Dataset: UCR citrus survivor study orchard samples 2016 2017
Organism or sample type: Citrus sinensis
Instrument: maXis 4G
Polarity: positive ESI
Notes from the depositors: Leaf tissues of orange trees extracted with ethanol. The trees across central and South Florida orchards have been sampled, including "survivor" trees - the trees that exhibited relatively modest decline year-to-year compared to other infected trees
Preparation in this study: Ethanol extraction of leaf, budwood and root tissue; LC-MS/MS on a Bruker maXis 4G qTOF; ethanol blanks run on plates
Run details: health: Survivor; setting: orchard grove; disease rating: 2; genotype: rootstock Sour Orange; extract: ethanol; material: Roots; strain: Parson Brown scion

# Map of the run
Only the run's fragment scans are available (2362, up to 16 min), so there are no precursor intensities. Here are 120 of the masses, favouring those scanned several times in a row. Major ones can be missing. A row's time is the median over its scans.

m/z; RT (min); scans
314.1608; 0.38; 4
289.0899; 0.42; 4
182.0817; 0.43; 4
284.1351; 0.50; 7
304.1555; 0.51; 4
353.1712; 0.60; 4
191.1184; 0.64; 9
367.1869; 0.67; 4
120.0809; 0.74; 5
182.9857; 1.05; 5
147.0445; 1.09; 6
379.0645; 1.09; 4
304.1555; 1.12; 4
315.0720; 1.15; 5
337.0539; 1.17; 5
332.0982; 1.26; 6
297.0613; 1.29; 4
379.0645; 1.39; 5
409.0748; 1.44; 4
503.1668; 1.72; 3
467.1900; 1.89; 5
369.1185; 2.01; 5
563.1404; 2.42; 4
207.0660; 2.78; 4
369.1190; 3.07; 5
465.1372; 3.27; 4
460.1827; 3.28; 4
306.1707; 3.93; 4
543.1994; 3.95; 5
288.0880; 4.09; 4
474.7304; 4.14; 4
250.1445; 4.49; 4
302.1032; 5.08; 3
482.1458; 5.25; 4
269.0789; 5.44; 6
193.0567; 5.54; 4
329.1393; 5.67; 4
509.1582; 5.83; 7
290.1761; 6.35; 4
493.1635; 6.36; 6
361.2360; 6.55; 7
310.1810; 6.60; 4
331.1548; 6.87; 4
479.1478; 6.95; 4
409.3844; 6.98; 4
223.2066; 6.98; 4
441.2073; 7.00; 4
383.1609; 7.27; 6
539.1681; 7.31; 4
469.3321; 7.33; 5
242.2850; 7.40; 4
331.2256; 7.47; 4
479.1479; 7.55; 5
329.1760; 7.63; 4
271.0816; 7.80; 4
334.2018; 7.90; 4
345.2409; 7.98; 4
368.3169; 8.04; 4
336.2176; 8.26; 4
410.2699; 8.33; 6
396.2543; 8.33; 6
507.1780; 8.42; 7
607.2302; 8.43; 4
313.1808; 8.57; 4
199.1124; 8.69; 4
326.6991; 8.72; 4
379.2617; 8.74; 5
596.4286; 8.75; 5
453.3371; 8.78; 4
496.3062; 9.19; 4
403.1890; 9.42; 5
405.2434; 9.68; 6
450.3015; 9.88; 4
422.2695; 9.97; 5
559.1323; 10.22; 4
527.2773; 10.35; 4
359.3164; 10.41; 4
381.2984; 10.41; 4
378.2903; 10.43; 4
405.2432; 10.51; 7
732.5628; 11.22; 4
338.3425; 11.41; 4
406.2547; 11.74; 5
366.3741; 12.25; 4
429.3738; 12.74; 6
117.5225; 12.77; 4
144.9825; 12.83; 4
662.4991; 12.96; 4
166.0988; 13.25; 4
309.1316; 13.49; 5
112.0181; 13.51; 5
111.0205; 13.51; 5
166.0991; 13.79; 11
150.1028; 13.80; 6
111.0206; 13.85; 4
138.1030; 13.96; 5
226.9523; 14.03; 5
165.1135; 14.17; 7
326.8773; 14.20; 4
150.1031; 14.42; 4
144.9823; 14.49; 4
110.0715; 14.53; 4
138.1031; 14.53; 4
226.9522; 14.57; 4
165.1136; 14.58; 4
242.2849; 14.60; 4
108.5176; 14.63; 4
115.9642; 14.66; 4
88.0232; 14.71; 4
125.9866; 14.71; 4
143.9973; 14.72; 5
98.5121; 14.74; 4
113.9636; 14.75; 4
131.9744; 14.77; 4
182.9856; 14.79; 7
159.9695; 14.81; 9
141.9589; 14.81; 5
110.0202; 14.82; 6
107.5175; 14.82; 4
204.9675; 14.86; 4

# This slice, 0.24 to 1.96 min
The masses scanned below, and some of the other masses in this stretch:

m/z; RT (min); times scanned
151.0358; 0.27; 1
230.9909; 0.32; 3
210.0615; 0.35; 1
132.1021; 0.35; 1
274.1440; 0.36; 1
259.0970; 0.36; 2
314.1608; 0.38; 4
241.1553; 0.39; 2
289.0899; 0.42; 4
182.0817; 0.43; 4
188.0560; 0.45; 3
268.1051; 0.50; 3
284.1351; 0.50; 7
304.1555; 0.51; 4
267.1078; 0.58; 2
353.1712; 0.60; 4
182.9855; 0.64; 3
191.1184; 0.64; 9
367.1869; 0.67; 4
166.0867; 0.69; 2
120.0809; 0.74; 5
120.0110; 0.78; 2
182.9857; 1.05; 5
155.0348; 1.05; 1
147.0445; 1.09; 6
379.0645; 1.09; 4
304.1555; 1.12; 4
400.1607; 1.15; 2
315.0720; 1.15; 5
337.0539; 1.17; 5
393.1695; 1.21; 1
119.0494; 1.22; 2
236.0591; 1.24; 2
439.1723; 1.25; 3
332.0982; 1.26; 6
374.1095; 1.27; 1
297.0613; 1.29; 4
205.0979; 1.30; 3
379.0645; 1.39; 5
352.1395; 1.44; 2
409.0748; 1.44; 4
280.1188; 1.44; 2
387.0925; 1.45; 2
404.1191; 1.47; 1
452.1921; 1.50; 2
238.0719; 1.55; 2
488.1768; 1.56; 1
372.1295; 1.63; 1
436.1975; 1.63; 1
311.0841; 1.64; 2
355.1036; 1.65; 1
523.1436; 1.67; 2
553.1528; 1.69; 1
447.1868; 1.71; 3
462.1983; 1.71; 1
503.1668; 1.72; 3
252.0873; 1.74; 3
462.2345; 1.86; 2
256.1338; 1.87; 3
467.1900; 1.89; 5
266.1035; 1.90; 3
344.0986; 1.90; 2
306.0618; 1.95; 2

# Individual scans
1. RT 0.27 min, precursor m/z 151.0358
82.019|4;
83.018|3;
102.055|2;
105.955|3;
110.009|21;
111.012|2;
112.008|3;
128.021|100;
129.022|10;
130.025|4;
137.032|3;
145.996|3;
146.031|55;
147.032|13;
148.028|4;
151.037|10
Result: Reads as magnesium adduct ion (MgC5H7N2O2+). (p = 0.56)

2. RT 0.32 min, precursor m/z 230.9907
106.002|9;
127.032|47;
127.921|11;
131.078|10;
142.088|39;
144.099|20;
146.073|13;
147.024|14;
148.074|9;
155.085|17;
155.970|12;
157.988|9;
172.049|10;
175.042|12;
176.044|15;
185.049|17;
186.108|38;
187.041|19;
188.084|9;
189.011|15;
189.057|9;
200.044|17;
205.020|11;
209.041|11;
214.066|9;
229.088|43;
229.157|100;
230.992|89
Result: Ion formula probably C6H8KO7+. Another ion of the same compound would help confirm this.

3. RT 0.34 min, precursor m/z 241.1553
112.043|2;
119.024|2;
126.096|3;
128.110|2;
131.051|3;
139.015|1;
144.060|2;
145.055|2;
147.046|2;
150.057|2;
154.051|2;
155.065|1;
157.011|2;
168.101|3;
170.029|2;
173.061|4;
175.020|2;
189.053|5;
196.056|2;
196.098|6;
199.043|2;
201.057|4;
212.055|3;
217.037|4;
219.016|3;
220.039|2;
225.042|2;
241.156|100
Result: Ion formula probably C12H21N2O3+. This spectrum alone may not be enough to confirm it.

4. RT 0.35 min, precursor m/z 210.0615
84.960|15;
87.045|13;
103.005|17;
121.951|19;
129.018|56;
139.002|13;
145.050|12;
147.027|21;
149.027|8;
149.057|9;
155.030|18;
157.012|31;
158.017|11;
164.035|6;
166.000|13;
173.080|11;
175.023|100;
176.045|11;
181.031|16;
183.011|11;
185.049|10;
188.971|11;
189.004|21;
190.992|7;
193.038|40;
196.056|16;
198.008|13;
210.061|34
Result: Ion formula probably C6H12NO7+.

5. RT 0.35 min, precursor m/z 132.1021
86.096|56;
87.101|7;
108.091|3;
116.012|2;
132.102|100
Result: Ion C6H14NO2+, likely [M+H]+ of C6H13NO2; structure open. (p = 0.83). Class: Carboxylic acids and derivatives.
Structure candidates for C6H13NO2 [M+H]+, most likely first: 14% Leucine, CC(C)CC(N)C(=O)O | 86% something else
Annotated peaks: 132.102 = precursor | 86.096 = C5H12N+ (CH2O2 lost)

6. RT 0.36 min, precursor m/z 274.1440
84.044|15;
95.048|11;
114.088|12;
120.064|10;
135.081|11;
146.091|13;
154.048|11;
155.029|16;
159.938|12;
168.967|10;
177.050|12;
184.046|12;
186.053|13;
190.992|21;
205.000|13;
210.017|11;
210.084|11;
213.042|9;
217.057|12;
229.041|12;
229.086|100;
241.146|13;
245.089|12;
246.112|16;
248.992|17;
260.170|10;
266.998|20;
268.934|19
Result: Ion formula probably C16H20NO3+. This scan alone may not settle the call. Some main peaks are unassigned, so the spectrum may be mixed.

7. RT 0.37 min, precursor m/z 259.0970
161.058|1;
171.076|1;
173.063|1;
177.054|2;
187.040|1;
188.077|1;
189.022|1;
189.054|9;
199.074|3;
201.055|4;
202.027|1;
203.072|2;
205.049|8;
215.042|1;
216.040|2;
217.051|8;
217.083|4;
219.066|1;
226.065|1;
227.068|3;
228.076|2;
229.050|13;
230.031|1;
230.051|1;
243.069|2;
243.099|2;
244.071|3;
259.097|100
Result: The ion is C15H15O4+. This scan alone may not settle the call.

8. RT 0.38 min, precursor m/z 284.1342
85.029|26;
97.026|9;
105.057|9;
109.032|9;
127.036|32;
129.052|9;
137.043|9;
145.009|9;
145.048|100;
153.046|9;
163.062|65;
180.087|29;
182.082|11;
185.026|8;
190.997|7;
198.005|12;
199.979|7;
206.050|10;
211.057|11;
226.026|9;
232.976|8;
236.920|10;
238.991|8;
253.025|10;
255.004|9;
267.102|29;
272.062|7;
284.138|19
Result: Ion formula probably C10H22NO8+. This scan alone may not settle the call.

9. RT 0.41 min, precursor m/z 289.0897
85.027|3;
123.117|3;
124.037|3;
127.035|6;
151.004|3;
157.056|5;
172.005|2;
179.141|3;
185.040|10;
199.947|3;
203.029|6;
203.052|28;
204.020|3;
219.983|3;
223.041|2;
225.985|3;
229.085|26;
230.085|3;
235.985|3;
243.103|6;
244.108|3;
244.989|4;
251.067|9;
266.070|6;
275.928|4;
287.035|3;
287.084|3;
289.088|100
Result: Mass differences fit C6H10O5 to 127.035.

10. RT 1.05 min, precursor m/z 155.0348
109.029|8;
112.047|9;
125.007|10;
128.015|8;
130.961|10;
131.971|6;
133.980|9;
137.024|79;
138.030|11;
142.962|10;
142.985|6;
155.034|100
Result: Ion C7H7O4+, likely [M+H]+ of C7H6O4; structure open. (p = 0.91). Class: Benzene and substituted derivatives.
Structure candidates for C7H6O4 [M+H]+, most likely first: 16% 2,4-Dihydroxybenzoic acid, O=C(O)c1ccc(O)cc1O | 8% 2,5-dihydroxybenzoic acid, O=C(O)c1cc(O)ccc1O | 8% 2,6-Dihydroxybenzoic acid, O=C(O)c1c(O)cccc1O | 6% 2,3-Dihydroxybenzoic acid, O=C(O)c1cccc(O)c1O | 62% something else
Annotated peaks: 155.034 = precursor | 137.024 = C7H5O3+ (H2O lost) | 109.029 = C6H5O2+ (CH2O2 lost)

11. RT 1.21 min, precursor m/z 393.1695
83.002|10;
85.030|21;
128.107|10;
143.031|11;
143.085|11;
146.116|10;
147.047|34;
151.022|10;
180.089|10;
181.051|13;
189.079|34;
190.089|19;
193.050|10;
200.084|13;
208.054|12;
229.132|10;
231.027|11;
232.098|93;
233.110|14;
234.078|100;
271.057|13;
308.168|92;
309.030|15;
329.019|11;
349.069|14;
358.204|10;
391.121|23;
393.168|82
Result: Mass differences fit C8H13NO5 to 190.089. Fragments with one fitting formula: 128.107 C7H14NO+.

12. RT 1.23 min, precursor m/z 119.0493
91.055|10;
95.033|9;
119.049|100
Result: The ion is C8H7O+. Possibly formed in the source. (p = 0.97).
Annotated peaks: 119.049 = precursor | 91.055 = C7H7+ (CO lost)

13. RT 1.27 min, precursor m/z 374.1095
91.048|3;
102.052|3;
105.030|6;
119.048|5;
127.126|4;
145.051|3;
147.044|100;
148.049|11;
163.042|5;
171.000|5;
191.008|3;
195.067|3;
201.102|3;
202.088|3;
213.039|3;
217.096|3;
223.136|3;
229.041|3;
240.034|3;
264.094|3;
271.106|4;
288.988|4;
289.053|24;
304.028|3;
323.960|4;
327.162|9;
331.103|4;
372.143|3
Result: Ion C15H20NO10+, likely [M+NH4]+ of C15H16O10; structure open. Another ion of the same compound would help confirm this. (p = 0.74).
Annotated peaks: 147.044 = C9H7O2+

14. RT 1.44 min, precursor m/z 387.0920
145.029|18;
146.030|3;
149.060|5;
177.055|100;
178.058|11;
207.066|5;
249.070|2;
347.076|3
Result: Ion C16H19O11+, likely [M+H]+ of C16H18O11; structure open. (p = 0.97).
Annotated peaks: 207.066 = C11H11O4+ | 177.055 = C10H9O3+ | 149.060 = C9H9O2+ | 145.029 = C9H5O2+

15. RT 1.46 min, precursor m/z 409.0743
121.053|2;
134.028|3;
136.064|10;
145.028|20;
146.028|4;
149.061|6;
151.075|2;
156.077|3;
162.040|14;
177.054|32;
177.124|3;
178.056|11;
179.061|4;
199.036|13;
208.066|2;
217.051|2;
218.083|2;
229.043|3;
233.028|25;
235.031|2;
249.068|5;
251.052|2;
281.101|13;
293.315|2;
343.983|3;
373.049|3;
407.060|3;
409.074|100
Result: Comes out with scan 14, and the two masses fit one molecule, C16H18O11, as [M+H]+ there and [M+Na]+ here. Likely O-Feruloylgalactaric acid, COc1cc(C=CC(=O)OC(C(=O)O)C(O)C(O)C(O)C(=O)O)ccc1O (C16H18O11, [M+Na]+). (p = 0.80). Class: Organooxygen compounds. This scan alone may not settle the call.
Structure candidates for C16H18O11 [M+Na]+, most likely first: 80% O-Feruloylgalactaric acid, COc1cc(C=CC(=O)OC(C(=O)O)C(O)C(O)C(O)C(=O)O)ccc1O | 20% something else
Annotated peaks: 409.074 = precursor | 233.028 = C6H10NaO8+ | 199.036 = C10H8NaO3+ | 177.054 = C10H9O3+ feruloyl acylium | 151.075 = C9H11O2+ (piece *C=Cc1ccc(O)c(OC)c1) | 149.061 = C9H9O2+ (piece *C=Cc1ccc(O)c(OC)c1) | 145.028 = C9H5O2+

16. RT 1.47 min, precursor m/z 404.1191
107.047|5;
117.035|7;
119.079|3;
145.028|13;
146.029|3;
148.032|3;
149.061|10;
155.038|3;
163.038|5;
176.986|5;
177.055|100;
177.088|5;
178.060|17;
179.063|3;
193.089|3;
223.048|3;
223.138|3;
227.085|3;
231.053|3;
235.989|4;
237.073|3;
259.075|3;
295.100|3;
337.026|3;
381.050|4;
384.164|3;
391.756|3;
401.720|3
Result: Elutes with scan 15, and together they fit one molecule, C16H18O11, as [M+Na]+ there and [M+NH4]+ here. The ion is then C16H22NO11+.
Annotated peaks: 177.055 = C10H9O3+ | 145.028 = C9H5O2+

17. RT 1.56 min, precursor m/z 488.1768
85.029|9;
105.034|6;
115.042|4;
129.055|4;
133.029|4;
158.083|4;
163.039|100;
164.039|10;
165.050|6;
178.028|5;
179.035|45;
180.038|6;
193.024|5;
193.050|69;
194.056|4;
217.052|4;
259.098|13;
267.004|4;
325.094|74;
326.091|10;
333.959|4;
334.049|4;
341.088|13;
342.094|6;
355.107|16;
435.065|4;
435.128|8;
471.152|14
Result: The ion is C21H30NO12+. (p = 1.00).
Annotated peaks: 471.152 = C21H27O12+ (NH3 lost) | 341.088 = C15H17O9+ | 325.094 = C18H15NO5+• | 259.098 = C15H15O4+ | 193.050 = C10H9O4+ | 179.035 = C9H7O4+ | 163.039 = C9H7O3+ | 129.055 = C6H9O3+ | 105.034 = C7H5O+ | 85.029 = C4H5O2+

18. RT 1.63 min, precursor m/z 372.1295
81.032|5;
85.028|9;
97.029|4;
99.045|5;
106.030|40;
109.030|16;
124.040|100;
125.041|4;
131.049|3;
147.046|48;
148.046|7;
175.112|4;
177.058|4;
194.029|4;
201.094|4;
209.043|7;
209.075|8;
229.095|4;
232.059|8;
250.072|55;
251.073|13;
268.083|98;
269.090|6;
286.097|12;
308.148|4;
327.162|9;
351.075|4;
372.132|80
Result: Ion C16H22NO9+, likely [M+H]+ of C16H21NO9; structure open. (p = 0.96).
Structure candidates for C16H21NO9 [M+H]+, most likely first: 13% CC(C)(OC1OC(COC(=O)c2cccnc2)C(O)C(O)C1O)C(=O)O (in silico) | 87% something else
Annotated peaks: 372.132 = precursor | 268.083 = C12H14NO6+ | 250.072 = C12H12NO5+ | 124.040 = C6H6NO2+ | 106.030 = C6H4NO+ | 99.045 = C5H7O2+ | 97.029 = C5H5O2+ | 85.028 = C4H5O2+

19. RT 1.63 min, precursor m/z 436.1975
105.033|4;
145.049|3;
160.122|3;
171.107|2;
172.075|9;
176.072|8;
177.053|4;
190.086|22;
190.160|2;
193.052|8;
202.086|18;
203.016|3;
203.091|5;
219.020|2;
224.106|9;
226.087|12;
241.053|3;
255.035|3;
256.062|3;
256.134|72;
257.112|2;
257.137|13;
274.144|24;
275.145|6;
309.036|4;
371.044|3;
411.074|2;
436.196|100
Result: Ion C22H30NO8+, likely [M+H]+ of C22H29NO8; structure open. (p = 0.92).
Annotated peaks: 436.196 = precursor | 274.144 = C16H20NO3+ | 256.134 = C16H18NO2+ | 226.087 = C14H12NO2+ | 202.086 = C12H12NO2+ | 193.052 = C13H7NO+• | 190.086 = C11H12NO2+ | 176.072 = C10H10NO2+ | 105.033 = C7H5O+

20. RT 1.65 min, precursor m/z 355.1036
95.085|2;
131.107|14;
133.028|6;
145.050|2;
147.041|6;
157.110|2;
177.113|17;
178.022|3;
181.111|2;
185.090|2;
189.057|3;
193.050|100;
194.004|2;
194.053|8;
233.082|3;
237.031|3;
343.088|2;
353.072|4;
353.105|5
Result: Ion C16H19O9+, likely [M+H]+ of C16H18O9; structure open. (p = 0.93). Class: Coumarins and derivatives.
Structure candidates for C16H18O9 [M+H]+, most likely first: 6% daphnetin 7-O-methyl ether 8-glucoside, COc1ccc2ccc(=O)oc2c1OC1OC(CO)C(O)C(O)C1O | 4% Scopolin, COc1cc2ccc(=O)oc2cc1OC1OC(CO)C(O)C(O)C1O | 90% something else
Annotated peaks: 193.050 = C10H9O4+ | 133.028 = C8H5O2+

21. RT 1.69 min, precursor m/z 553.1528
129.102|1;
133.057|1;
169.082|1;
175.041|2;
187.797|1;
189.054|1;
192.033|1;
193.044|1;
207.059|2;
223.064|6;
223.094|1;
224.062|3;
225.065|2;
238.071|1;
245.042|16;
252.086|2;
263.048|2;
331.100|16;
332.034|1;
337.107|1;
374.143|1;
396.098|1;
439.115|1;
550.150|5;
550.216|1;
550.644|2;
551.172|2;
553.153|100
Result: Ion formula probably C23H30NaO14+. This scan alone may not settle the call.

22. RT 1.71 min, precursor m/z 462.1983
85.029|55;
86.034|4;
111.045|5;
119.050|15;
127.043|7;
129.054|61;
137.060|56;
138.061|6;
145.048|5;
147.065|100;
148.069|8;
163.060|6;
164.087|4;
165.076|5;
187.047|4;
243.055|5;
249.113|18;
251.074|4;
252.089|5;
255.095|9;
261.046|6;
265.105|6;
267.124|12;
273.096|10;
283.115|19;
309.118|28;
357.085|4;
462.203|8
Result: Ion C20H32NO11+, likely [M+NH4]+ of C20H28O11; structure open. (p = 0.95).
Structure candidates for C20H28O11 [M+NH4]+, most likely first: 14% CC(=O)c1ccc(OC2OC(CO)C(O)C(O)C2OC2OC(C)C(O)C(O)C2O)cc1 | 4% CC(=O)c1ccc(OC2OC(COC3OC(C)C(O)C(O)C3O)C(O)C(O)C2O)cc1 | 82% something else
Annotated peaks: 462.203 = precursor | 309.118 = C12H21O9+ | 267.124 = C14H19O5+ | 261.046 = C6H13O11+ | 249.113 = C14H17O4+ | 165.076 = C6H13O5+ | 163.060 = C6H11O5+ | 147.065 = C6H11O4+ | 137.060 = C8H9O2+ | 129.054 = C6H9O3+ | 119.050 = C8H7O+ | 111.045 = C6H7O2+ | 85.029 = C4H5O2+

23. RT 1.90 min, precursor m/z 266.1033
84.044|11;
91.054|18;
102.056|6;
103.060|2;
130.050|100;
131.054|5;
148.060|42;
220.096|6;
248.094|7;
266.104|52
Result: N-Phenylacetylglutamic acid, C13H15NO5, [M+H]+, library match (level 2). SMILES O=C(O)CCC(NC(=O)Cc1ccccc1)C(=O)O. Belongs to Organic acids and derivatives / Carboxylic acids and derivatives.
Annotated peaks: 266.104 = precursor | 148.060 = C5H10NO4+ (piece *NC(CCC(=O)O)C(=O)O) | 130.050 = C5H8NO3+ | 91.054 = C7H7+ benzyl/tropylium | 84.044 = C4H6NO+

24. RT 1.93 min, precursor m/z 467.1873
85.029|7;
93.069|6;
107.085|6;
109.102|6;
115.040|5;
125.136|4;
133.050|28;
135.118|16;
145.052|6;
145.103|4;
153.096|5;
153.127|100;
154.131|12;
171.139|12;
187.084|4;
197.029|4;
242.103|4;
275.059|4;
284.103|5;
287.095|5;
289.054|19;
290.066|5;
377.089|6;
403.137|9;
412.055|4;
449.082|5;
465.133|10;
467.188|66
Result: Fragments with one fitting formula: 171.139 C10H19O2+, 153.127 C10H17O+, 145.052 C7H5N4+, 85.029 C4H5O2+.

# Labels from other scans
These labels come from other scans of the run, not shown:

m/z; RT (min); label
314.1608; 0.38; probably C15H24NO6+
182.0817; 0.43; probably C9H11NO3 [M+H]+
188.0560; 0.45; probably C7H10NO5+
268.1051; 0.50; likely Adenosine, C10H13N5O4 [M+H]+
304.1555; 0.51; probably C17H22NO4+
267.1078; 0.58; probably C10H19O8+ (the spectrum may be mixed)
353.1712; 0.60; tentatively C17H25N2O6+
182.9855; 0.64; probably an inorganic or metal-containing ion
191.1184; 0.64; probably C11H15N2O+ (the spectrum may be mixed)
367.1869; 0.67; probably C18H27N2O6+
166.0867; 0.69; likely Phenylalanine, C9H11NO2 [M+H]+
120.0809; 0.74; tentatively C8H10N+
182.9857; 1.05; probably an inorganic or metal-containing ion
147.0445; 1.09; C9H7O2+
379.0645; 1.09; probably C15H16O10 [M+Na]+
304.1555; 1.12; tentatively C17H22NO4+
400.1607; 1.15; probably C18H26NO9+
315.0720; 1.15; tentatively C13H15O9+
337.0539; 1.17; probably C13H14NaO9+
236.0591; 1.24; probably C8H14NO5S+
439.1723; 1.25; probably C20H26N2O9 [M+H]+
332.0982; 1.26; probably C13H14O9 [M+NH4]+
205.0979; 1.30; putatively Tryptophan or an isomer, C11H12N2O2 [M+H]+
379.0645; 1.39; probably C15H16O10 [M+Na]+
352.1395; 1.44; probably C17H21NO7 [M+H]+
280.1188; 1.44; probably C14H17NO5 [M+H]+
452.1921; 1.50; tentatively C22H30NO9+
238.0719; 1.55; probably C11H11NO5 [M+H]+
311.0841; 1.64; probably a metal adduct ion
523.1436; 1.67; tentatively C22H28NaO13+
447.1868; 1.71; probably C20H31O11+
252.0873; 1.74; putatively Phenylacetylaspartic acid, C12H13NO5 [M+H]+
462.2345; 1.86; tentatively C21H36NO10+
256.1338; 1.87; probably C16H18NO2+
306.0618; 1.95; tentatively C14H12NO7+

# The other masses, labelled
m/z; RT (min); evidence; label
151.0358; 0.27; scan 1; probably a magnesium adduct ion
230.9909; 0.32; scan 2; tentatively C6H8KO7+
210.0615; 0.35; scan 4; tentatively C6H12NO7+
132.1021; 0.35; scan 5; probably C6H13NO2 [M+H]+
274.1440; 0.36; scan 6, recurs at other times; tentatively C16H20NO3+ (the spectrum may be mixed) (perhaps background, or a peak's tail)
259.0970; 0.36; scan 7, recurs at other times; probably C15H15O4+ (perhaps background, or a peak's tail)
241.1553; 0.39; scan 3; tentatively C12H21N2O3+
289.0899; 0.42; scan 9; unassigned
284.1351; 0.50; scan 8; tentatively C10H22NO8+
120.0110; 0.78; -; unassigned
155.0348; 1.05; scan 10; probably C7H6O4 [M+H]+
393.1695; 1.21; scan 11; unassigned
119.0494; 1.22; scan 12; probably C8H7O+
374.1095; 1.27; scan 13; probably C15H16O10 [M+NH4]+
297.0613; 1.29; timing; probably [M+H-H2O]+ of the molecule that gives 332.0982 (C13H14O9)
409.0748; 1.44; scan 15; likely O-Feruloylgalactaric acid, C16H18O11 [M+Na]+
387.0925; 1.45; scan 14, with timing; probably [M+H]+ of the molecule that gives 409.0748 (likely O-Feruloylgalactaric acid)
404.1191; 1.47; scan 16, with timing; probably [M+NH4]+ of the molecule that gives 409.0748 (likely O-Feruloylgalactaric acid)
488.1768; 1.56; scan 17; C21H30NO12+
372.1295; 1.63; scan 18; probably C16H21NO9 [M+H]+
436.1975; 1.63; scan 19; probably C22H29NO8 [M+H]+
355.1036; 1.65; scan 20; probably C16H18O9 [M+H]+
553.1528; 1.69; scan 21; tentatively C23H30NaO14+
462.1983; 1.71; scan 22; probably C20H28O11 [M+NH4]+
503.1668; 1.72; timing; probably [2M+H]+ of the molecule that gives 252.0873 (putatively Phenylacetylaspartic acid)
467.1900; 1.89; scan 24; unassigned
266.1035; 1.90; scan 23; putatively N-Phenylacetylglutamic acid, C13H15NO5 [M+H]+
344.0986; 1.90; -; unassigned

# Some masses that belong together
- At 1.26 min, 2 masses probably come from one molecule, C13H14O9: 332.0982 [M+NH4]+ and 297.0613 [M+H-H2O]+.
- At 1.44 min, 3 masses probably come from one molecule, likely O-Feruloylgalactaric acid (C16H18O11): 409.0748 [M+Na]+, 387.0925 [M+H]+ and 404.1191 [M+NH4]+.
- At 1.74 min, 2 masses probably come from one molecule, putatively Phenylacetylaspartic acid (C12H13NO5): 252.0873 [M+H]+ and 503.1668 [2M+H]+.